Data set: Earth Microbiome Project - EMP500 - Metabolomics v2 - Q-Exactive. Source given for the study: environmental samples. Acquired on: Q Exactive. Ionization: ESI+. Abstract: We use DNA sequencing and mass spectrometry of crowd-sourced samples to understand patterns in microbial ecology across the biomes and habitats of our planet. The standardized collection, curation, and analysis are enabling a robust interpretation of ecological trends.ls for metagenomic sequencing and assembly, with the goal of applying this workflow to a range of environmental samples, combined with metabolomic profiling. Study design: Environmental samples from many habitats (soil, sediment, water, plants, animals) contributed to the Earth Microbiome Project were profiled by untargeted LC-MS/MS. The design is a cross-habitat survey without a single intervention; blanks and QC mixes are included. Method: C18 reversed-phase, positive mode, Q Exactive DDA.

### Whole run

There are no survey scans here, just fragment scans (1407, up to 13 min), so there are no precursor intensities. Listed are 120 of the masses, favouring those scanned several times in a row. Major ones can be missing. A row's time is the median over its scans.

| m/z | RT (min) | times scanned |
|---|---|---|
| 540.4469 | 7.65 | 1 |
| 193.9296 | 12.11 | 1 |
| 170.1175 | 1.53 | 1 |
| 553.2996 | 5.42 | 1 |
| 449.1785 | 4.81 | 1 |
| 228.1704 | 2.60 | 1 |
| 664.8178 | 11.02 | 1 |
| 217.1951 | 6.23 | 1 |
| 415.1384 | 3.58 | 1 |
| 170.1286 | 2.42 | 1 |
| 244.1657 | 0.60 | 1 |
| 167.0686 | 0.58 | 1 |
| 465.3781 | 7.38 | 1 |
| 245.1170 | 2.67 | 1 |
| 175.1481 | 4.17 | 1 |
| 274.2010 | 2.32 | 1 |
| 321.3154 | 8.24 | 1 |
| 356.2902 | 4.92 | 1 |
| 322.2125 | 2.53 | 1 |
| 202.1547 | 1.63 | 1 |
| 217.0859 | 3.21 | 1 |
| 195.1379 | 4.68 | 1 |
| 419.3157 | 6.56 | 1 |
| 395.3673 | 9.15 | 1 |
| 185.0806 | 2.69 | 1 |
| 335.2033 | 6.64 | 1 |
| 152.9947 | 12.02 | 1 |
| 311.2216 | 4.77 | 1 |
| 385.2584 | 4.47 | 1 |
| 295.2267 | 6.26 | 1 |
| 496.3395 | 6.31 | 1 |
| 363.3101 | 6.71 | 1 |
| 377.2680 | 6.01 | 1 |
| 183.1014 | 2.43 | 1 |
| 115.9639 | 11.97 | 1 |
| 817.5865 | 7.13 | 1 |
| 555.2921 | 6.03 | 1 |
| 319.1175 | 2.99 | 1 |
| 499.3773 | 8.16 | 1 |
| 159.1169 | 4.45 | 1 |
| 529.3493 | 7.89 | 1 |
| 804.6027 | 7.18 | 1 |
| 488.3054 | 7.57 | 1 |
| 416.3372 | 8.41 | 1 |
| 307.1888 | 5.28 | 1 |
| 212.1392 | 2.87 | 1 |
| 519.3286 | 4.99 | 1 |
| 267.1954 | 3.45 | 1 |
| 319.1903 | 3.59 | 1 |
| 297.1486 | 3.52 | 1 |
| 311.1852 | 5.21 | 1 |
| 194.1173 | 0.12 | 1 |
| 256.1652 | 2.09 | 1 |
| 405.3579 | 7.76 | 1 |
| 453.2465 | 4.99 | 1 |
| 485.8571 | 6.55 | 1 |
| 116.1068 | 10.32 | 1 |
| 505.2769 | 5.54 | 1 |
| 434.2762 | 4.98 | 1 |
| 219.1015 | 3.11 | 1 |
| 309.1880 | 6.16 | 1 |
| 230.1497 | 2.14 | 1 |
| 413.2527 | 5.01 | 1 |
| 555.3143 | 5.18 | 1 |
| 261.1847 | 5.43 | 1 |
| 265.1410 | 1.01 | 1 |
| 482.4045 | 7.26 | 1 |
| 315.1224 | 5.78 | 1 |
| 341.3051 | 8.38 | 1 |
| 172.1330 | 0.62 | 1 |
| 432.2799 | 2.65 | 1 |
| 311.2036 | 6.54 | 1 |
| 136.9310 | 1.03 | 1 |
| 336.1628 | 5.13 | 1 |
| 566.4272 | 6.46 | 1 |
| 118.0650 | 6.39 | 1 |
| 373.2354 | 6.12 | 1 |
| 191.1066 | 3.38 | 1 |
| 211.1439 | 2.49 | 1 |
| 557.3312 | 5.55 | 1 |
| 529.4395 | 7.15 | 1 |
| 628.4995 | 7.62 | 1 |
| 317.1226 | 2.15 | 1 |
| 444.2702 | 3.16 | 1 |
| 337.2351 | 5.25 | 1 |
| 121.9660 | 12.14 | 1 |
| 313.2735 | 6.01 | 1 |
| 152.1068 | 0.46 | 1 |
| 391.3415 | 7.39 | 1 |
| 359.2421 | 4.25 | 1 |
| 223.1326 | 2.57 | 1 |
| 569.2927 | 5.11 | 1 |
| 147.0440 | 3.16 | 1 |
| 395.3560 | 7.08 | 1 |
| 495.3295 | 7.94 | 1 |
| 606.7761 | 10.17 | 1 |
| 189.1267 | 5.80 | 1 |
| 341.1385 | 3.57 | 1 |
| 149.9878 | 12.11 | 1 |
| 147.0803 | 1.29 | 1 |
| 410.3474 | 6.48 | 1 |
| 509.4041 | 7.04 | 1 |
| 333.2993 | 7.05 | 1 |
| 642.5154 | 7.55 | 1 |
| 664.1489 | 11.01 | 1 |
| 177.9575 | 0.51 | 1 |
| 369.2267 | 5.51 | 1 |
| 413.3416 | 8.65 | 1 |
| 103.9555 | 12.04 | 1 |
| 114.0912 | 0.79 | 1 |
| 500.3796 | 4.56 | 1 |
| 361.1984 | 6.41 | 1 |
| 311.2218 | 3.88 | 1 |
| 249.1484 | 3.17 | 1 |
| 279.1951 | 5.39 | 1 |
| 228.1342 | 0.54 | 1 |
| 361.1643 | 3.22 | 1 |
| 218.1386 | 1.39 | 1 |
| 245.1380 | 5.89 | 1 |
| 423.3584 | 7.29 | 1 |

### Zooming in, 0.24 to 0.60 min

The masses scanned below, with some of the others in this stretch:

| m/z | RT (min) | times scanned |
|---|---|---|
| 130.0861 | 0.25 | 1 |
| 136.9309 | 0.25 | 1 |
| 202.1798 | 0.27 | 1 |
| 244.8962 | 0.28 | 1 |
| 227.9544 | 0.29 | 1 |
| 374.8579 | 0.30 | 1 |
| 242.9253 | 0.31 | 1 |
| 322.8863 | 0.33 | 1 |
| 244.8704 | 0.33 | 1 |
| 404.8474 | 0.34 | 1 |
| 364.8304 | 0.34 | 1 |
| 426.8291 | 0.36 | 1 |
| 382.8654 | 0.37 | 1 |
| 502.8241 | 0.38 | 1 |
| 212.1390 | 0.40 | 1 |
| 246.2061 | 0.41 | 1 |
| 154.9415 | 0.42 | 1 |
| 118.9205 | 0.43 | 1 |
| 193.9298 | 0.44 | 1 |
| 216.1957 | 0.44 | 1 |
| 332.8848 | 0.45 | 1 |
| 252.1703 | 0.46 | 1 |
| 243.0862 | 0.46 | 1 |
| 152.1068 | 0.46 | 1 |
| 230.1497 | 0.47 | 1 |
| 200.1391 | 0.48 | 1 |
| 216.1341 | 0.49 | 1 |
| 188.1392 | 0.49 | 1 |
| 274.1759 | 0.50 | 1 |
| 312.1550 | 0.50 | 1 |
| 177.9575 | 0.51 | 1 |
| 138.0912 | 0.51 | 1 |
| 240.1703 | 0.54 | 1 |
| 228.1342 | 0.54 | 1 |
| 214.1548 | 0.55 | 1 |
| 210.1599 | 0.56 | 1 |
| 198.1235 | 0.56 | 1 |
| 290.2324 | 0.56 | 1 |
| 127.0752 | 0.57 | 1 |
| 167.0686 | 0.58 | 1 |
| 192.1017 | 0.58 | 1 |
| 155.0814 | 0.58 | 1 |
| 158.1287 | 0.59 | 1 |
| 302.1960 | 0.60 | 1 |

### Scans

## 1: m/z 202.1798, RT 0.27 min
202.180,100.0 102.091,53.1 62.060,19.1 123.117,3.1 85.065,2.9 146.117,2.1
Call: Neutral formula C11H23NO2 ([M+H]+); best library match 4-Hydroxy-1-(2-hydroxyethyl)-2,2,6,6-tetramethylpiperidine, SMILES CC1(C)CC(O)CC(C)(C)N1CCO.
Assigned peaks: 62.060: C2H8NO+ | 85.065: C5H9O+ | 102.091: C5H12NO+ | 123.117: C9H15+ | 146.117: C7H16NO2+ loss of C4H8 | 202.180: C11H24NO2+ (precursor)

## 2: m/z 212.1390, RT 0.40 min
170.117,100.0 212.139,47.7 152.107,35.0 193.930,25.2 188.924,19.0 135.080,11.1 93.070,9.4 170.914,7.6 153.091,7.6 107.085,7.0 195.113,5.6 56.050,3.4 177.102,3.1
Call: Composition C10H18N3O2+; not identified further. Estimated probability 0.99.
Assigned peaks: 93.070: C7H9+ | 107.085: C8H11+ | 135.080: C9H11O+ loss of CH7N3O | 152.107: C9H14NO+ loss of CH4N2O | 153.091: C9H13O2+ loss of CH5N3 | 170.117: C9H16NO2+ loss of CH2N2 | 195.113: C10H15N2O2+ loss of NH3 | 212.139: C10H18N3O2+ (precursor)

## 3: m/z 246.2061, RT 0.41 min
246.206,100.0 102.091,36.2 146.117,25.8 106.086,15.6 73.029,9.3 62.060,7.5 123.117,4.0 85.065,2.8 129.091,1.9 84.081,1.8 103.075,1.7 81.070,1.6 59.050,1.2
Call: Composition C13H28NO3+; not identified further. Estimated probability 1.00.
Assigned peaks: 62.060: C2H8NO+ | 73.029: C3H5O2+ | 81.070: C6H9+ | 84.081: C5H10N+ | 85.065: C5H9O+ | 102.091: C5H12NO+ | 103.075: C5H11O2+ | 106.086: C4H12NO2+ | 123.117: C9H15+ | 129.091: C7H13O2+ | 146.117: C7H16NO2+ | 246.206: C13H28NO3+ (precursor)

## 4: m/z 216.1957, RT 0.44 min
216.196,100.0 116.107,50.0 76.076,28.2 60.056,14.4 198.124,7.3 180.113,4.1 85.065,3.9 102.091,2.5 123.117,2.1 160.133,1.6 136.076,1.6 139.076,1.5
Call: Ion C12H26NO2+, likely [M+H]+ of C12H25NO2; structure open. Estimated probability 0.99.
Assigned peaks: 76.076: C3H10NO+ | 85.065: C5H9O+ | 102.091: C5H12NO+ | 116.107: C6H14NO+ | 123.117: C9H15+ | 216.196: C12H26NO2+ (precursor)
Candidates for C12H25NO2 [M+H]+, with the chance of each: 1-(2-methoxyethyl)-2,2,6,6-tetramethylpiperidin-4-ol, COCCN1C(C)(C)CC(O)CC1(C)C: 0.16 | 1-(2-hydroxypropyl)-2,2,6,6-tetramethylpiperidin-4-ol, CC(O)CN1C(C)(C)CC(O)CC1(C)C: 0.08 | 1-(3-hydroxypropyl)-2,2,6,6-tetramethylpiperidin-4-ol, CC1(C)CC(O)CC(C)(C)N1CCCO (in silico): 0.03 | something else: 0.73

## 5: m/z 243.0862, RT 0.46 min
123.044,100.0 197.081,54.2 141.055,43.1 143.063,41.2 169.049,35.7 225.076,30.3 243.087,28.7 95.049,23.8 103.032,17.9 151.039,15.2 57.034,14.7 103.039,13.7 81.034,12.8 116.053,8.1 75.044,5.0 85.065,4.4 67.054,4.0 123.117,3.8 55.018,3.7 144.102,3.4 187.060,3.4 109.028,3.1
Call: Ion C11H15O6+, likely [M+H]+ of C11H14O6; structure open. Estimated probability 0.74.
Assigned peaks: 57.034: C3H5O+ | 67.054: C5H7+ | 75.044: C3H7O2+ | 81.034: C5H5O+ | 85.065: C5H9O+ | 95.049: C6H7O+ | 103.039: C4H7O3+ | 123.044: C7H7O2+ | 141.055: C7H9O3+ | 151.039: C8H7O3+ loss of C3H8O3 | 169.049: C8H9O4+ loss of C3H6O2 | 197.081: C10H13O4+ loss of CH2O2 | 225.076: C11H13O5+ loss of H2O | 243.087: C11H15O6+ (precursor)

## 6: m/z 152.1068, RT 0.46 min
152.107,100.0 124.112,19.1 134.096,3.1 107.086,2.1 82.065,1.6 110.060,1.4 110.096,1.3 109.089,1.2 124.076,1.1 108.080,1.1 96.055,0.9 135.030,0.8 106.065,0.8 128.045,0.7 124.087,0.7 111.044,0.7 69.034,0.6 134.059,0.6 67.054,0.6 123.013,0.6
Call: Composition C9H14NO+; not identified further. Estimated probability 0.99.
Assigned peaks: 82.065: C5H8N+ loss of C4H6O | 107.086: C8H11+ loss of CH3NO | 108.080: C7H10N+ loss of C2H4O | 110.060: C6H8NO+ loss of C3H6 | 110.096: C7H12N+ loss of C2H2O | 124.076: C7H10NO+ loss of C2H4 | 124.112: C8H14N+ loss of CO | 134.096: C9H12N+ loss of H2O | 152.107: C9H14NO+ (precursor)

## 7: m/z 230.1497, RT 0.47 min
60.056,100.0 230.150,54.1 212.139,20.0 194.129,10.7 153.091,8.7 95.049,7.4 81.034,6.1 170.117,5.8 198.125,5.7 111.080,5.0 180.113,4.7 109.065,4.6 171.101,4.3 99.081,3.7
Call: Ion C10H20N3O3+, likely [M+H]+ of C10H19N3O3; structure open. Estimated probability 0.74.
Assigned peaks: 81.034: C5H5O+ | 95.049: C6H7O+ | 109.065: C7H9O+ | 111.080: C7H11O+ | 153.091: C9H13O2+ loss of CH7N3O | 170.117: C9H16NO2+ loss of CH4N2O | 171.101: C9H15O3+ loss of CH5N3 | 180.113: C9H14N3O+ | 194.129: C10H16N3O+ loss of 2 H2O | 198.125: C9H16N3O2+ loss of CH4O | 212.139: C10H18N3O2+ loss of H2O | 230.150: C10H20N3O3+ (precursor)

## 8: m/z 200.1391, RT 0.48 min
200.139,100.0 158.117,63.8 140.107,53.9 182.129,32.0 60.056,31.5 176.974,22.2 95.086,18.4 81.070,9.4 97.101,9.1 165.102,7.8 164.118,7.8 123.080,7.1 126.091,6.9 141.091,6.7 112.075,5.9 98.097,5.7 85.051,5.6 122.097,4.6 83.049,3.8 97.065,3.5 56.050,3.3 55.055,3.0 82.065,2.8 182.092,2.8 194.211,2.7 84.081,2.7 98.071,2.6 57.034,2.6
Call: Composition C9H18N3O2+; not identified further. Estimated probability 0.99.
Assigned peaks: 55.055: C4H7+ | 56.050: C3H6N+ | 57.034: C3H5O+ | 81.070: C6H9+ | 82.065: C5H8N+ | 83.049: C5H7O+ | 84.081: C5H10N+ | 95.086: C7H11+ | 97.065: C6H9O+ | 97.101: C7H13+ | 98.071: C4H8N3+ | 98.097: C6H12N+ | 112.075: C6H10NO+ loss of C3H8N2O | 122.097: C8H12N+ loss of CH6N2O2 | 123.080: C8H11O+ loss of CH7N3O | 126.091: C7H12NO+ loss of C2H6N2O | 140.107: C8H14NO+ loss of CH4N2O | 141.091: C8H13O2+ loss of CH5N3 | 158.117: C8H16NO2+ loss of CH2N2 | 164.118: C9H14N3+ loss of 2 H2O | 165.102: C9H13N2O+ loss of H2O + NH3 | 182.129: C9H16N3O+ loss of H2O | 200.139: C9H18N3O2+ (precursor)

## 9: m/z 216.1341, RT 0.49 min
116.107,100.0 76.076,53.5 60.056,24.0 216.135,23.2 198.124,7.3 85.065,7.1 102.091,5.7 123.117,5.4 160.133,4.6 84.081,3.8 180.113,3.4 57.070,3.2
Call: Composition C9H18N3O3+; not identified further. Estimated probability 0.95.
Assigned peaks: 76.076: C3H10NO+ | 85.065: C5H9O+ | 102.091: C5H12NO+ | 116.107: C6H14NO+ | 160.133: C8H18NO2+ loss of CN2O | 198.124: C9H16N3O2+ loss of H2O | 216.135: C9H18N3O3+ (precursor)

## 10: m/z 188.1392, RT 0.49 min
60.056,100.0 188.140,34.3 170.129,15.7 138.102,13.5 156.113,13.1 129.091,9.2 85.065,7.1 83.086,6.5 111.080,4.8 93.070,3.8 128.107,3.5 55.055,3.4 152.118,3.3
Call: Ion C8H18N3O2+, likely [M+H]+ of C8H17N3O2; structure open. Estimated probability 0.75.
Assigned peaks: 83.086: C6H11+ | 85.065: C5H9O+ | 111.080: C7H11O+ loss of CH7N3O | 129.091: C7H13O2+ loss of CH5N3 | 138.102: C7H12N3+ | 156.113: C7H14N3O+ loss of CH4O | 170.129: C8H16N3O+ loss of H2O | 188.140: C8H18N3O2+ (precursor)

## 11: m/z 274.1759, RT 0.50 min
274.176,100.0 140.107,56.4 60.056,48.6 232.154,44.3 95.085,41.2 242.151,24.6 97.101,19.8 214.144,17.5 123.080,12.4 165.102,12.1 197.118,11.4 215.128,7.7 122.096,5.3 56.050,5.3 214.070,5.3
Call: Ion C12H24N3O4+, likely [M+H]+ of C12H23N3O4; structure open. Estimated probability 0.80.
Assigned peaks: 56.050: C3H6N+ | 95.085: C7H11+ | 97.101: C7H13+ | 122.096: C8H12N+ | 123.080: C8H11O+ | 140.107: C8H14NO+ | 165.102: C9H13N2O+ | 197.118: C11H17O3+ loss of CH7N3O | 214.144: C11H20NO3+ loss of CH4N2O | 215.128: C11H19O4+ loss of CH5N3 | 232.154: C11H22NO4+ loss of CH2N2 | 274.176: C12H24N3O4+ (precursor)

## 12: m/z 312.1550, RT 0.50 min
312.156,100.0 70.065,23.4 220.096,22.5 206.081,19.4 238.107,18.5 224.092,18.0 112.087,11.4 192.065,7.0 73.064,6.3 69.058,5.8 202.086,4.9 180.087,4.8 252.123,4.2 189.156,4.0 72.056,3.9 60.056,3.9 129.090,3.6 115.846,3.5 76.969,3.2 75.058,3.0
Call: Ranked ion formulas (unconfirmed): C14H22N3O5+ 0.78. Top candidate: [M+H]+ of C14H21N3O5. If C14H22N3O5+: fragments: 252.123 C13H18NO4+, 238.107 C12H16NO4+, 224.092 C11H14NO4+, 220.096 C12H14NO3+, 206.081 C11H12NO3+, 202.086 C12H12NO2+, 192.065 C10H10NO3+, 180.087 C6H14NO5+, 112.087 C5H10N3+, 70.065 C4H8N+.

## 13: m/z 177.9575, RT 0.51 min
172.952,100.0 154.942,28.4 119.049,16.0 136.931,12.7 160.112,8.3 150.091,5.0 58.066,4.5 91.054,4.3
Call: Reads as inorganic or metal-containing ion. This scan alone may not settle the call. Estimated probability 0.78.

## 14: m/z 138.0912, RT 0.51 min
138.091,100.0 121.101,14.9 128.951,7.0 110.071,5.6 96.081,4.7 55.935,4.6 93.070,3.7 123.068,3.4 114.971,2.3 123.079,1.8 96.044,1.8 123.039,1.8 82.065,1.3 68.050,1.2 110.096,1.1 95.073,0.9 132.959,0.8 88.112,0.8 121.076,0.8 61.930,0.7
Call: Ion formula probably C8H12NO+.

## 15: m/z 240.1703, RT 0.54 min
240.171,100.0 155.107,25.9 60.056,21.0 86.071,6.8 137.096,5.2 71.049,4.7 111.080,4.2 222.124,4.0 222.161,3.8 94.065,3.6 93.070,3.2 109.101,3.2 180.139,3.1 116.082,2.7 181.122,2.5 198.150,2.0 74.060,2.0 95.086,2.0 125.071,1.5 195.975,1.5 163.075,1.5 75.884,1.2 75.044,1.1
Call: Composition C12H22N3O2+; not identified further. Estimated probability 0.95.
Assigned peaks: 71.049: C4H7O+ | 74.060: C3H8NO+ | 75.044: C3H7O2+ | 86.071: C3H8N3+ | 93.070: C7H9+ | 94.065: C6H8N+ | 95.086: C7H11+ | 109.101: C8H13+ | 111.080: C7H11O+ | 116.082: C4H10N3O+ | 125.071: C6H9N2O+ | 137.096: C9H13O+ | 155.107: C9H15O2+ loss of C3H7N3 | 180.139: C11H18NO+ loss of CH4N2O | 181.122: C11H17O2+ loss of CH5N3 | 198.150: C11H20NO2+ loss of CH2N2 | 240.171: C12H22N3O2+ (precursor)

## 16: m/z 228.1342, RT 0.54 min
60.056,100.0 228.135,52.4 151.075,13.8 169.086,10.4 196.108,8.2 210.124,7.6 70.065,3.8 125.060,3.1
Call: Ion formula probably C10H18N3O3+. Estimated probability 0.83.
Assigned peaks: 151.075: C9H11O2+ loss of CH7N3O | 169.086: C9H13O3+ loss of CH5N3 | 196.108: C9H14N3O2+ loss of CH4O | 210.124: C10H16N3O2+ loss of H2O | 228.135: C10H18N3O3+ (precursor)

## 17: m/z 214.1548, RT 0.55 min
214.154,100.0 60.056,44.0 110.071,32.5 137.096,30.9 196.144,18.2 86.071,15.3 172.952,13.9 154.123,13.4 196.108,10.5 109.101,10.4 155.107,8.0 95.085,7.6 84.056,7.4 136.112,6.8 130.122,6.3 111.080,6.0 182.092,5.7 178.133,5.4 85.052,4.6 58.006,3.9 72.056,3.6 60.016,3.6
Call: Composition C10H20N3O2+; not identified further. Estimated probability 0.92.
Assigned peaks: 84.056: C3H6N3+ | 86.071: C3H8N3+ | 95.085: C7H11+ | 109.101: C8H13+ | 110.071: C5H8N3+ | 111.080: C7H11O+ | 130.122: C7H16NO+ loss of C3H4N2O | 136.112: C9H14N+ loss of CH6N2O2 | 137.096: C9H13O+ loss of CH7N3O | 154.123: C9H16NO+ loss of CH4N2O | 155.107: C9H15O2+ loss of CH5N3 | 178.133: C10H16N3+ loss of 2 H2O | 196.144: C10H18N3O+ loss of H2O | 214.154: C10H20N3O2+ (precursor)

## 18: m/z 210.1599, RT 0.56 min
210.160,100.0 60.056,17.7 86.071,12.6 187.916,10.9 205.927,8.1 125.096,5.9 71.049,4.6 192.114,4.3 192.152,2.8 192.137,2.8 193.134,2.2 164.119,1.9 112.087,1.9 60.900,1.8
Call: Ion formula probably C11H20N3O+. Estimated probability 0.66.
Assigned peaks: 71.049: C4H7O+ | 86.071: C3H8N3+ | 112.087: C5H10N3+ loss of C6H10O | 125.096: C8H13O+ loss of C3H7N3 | 164.119: C9H14N3+ loss of C2H6O | 193.134: C11H17N2O+ loss of NH3 | 210.160: C11H20N3O+ (precursor)

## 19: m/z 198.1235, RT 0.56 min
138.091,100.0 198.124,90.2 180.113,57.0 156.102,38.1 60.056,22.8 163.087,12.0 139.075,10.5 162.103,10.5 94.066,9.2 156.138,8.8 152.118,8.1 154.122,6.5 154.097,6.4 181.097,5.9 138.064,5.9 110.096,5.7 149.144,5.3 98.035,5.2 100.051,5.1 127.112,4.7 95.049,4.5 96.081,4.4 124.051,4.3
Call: Composition C9H16N3O2+; not identified further. Estimated probability 0.99.
Assigned peaks: 94.066: C6H8N+ | 95.049: C6H7O+ | 96.081: C6H10N+ | 98.035: C3H4N3O+ | 100.051: C3H6N3O+ loss of C6H10O | 110.096: C7H12N+ loss of C2H4N2O2 | 124.051: C5H6N3O+ loss of C4H10O | 127.112: C8H15O+ loss of CHN3O | 138.091: C8H12NO+ loss of CH4N2O | 139.075: C8H11O2+ loss of CH5N3 | 152.118: C8H14N3+ loss of CH2O2 | 154.097: C7H12N3O+ loss of C2H4O | 156.102: C8H14NO2+ loss of CH2N2 | 162.103: C9H12N3+ loss of 2 H2O | 163.087: C9H11N2O+ loss of H2O + NH3 | 180.113: C9H14N3O+ loss of H2O | 181.097: C9H13N2O2+ loss of NH3 | 198.124: C9H16N3O2+ (precursor)

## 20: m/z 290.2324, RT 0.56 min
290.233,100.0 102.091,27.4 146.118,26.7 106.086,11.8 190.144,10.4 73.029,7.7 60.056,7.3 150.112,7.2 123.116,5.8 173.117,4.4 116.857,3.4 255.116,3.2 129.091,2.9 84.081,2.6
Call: Composition C15H32NO4+; not identified further. Estimated probability 0.99.
Assigned peaks: 73.029: C3H5O2+ | 84.081: C5H10N+ | 102.091: C5H12NO+ | 106.086: C4H12NO2+ | 123.116: C9H15+ | 129.091: C7H13O2+ | 146.118: C7H16NO2+ | 150.112: C6H16NO3+ | 173.117: C9H17O3+ | 190.144: C9H20NO3+ | 290.233: C15H32NO4+ (precursor)

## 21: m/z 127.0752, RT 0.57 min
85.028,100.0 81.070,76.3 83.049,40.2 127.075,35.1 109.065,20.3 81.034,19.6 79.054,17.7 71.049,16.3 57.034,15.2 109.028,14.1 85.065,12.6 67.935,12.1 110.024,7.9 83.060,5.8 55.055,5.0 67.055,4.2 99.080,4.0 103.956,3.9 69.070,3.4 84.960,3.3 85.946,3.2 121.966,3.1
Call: Ion C7H11O2+, likely [M+H]+ of C7H10O2; structure open. Estimated probability 0.78.
Assigned peaks: 55.055: C4H7+ loss of C3H4O2 | 57.034: C3H5O+ loss of C4H6O | 67.055: C5H7+ loss of C2H4O2 | 71.049: C4H7O+ loss of C3H4O | 79.054: C6H7+ loss of CH4O2 | 81.034: C5H5O+ loss of C2H6O | 81.070: C6H9+ loss of CH2O2 | 83.049: C5H7O+ loss of C2H4O | 85.028: C4H5O2+ loss of C3H6 | 85.065: C5H9O+ loss of C2H2O | 109.065: C7H9O+ loss of H2O | 127.075: C7H11O2+ (precursor)
Candidates for C7H10O2 [M+H]+, with the chance of each: 2-oxohept-3-enal, CCCC=CC(=O)C=O: 0.08 | 5-propylfuran-3-one, CCCC1=CC(=O)CO1: 0.06 | 2-propylbut-2-enedial, CCCC(C=O)=CC=O: 0.04 | 4-oxohept-2-enal, CCCC(=O)C=CC=O: 0.04 | something else: 0.78

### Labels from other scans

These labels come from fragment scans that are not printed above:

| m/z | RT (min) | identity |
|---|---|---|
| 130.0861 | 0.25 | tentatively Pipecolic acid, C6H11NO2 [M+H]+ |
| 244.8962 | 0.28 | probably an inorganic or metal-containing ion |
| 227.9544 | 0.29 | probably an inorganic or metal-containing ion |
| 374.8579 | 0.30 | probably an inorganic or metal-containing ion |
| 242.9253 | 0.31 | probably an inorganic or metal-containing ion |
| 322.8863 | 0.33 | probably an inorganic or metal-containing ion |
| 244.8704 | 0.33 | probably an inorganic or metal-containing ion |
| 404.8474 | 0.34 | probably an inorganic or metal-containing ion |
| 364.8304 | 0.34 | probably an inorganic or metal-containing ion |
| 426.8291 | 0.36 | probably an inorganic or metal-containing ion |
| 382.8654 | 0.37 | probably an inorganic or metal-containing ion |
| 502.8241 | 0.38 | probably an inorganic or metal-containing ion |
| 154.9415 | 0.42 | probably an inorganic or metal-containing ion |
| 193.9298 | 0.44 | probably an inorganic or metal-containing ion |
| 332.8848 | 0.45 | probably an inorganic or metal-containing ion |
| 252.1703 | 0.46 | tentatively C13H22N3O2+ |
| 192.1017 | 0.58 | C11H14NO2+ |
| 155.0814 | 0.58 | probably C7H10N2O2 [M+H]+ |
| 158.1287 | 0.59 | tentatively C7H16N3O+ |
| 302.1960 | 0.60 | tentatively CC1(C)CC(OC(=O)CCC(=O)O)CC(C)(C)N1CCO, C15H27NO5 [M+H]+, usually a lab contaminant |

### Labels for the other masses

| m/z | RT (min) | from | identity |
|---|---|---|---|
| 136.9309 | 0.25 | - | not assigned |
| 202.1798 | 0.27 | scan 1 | putatively 4-Hydroxy-1-(2-hydroxyethyl)-2,2,6,6-tetramethylpiperidine, C11H23NO2 [M+H]+, usually a lab contaminant |
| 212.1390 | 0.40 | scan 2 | C10H18N3O2+ |
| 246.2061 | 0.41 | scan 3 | C13H28NO3+ |
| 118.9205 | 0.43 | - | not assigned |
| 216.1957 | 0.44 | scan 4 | probably C12H25NO2 [M+H]+ |
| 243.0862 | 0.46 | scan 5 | probably C11H14O6 [M+H]+ |
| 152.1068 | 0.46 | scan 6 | C9H14NO+ |
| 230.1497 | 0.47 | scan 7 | probably C10H19N3O3 [M+H]+ |
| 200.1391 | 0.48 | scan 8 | C9H18N3O2+ |
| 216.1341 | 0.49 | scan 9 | C9H18N3O3+ |
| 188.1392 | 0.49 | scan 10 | probably C8H17N3O2 [M+H]+ |
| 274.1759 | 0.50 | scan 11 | probably C12H23N3O4 [M+H]+ |
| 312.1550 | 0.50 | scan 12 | not assigned |
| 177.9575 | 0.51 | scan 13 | probably an inorganic or metal-containing ion |
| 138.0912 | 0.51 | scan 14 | tentatively C8H12NO+ |
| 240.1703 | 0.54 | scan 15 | C12H22N3O2+ |
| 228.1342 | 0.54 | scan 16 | tentatively C10H18N3O3+ |
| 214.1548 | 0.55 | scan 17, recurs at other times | C10H20N3O2+ (perhaps background, or a peak's tail) |
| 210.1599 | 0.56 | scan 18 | tentatively C11H20N3O+ |
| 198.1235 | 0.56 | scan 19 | C9H16N3O2+ |
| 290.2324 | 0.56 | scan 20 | C15H32NO4+ |
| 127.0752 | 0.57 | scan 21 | probably C7H10O2 [M+H]+ |
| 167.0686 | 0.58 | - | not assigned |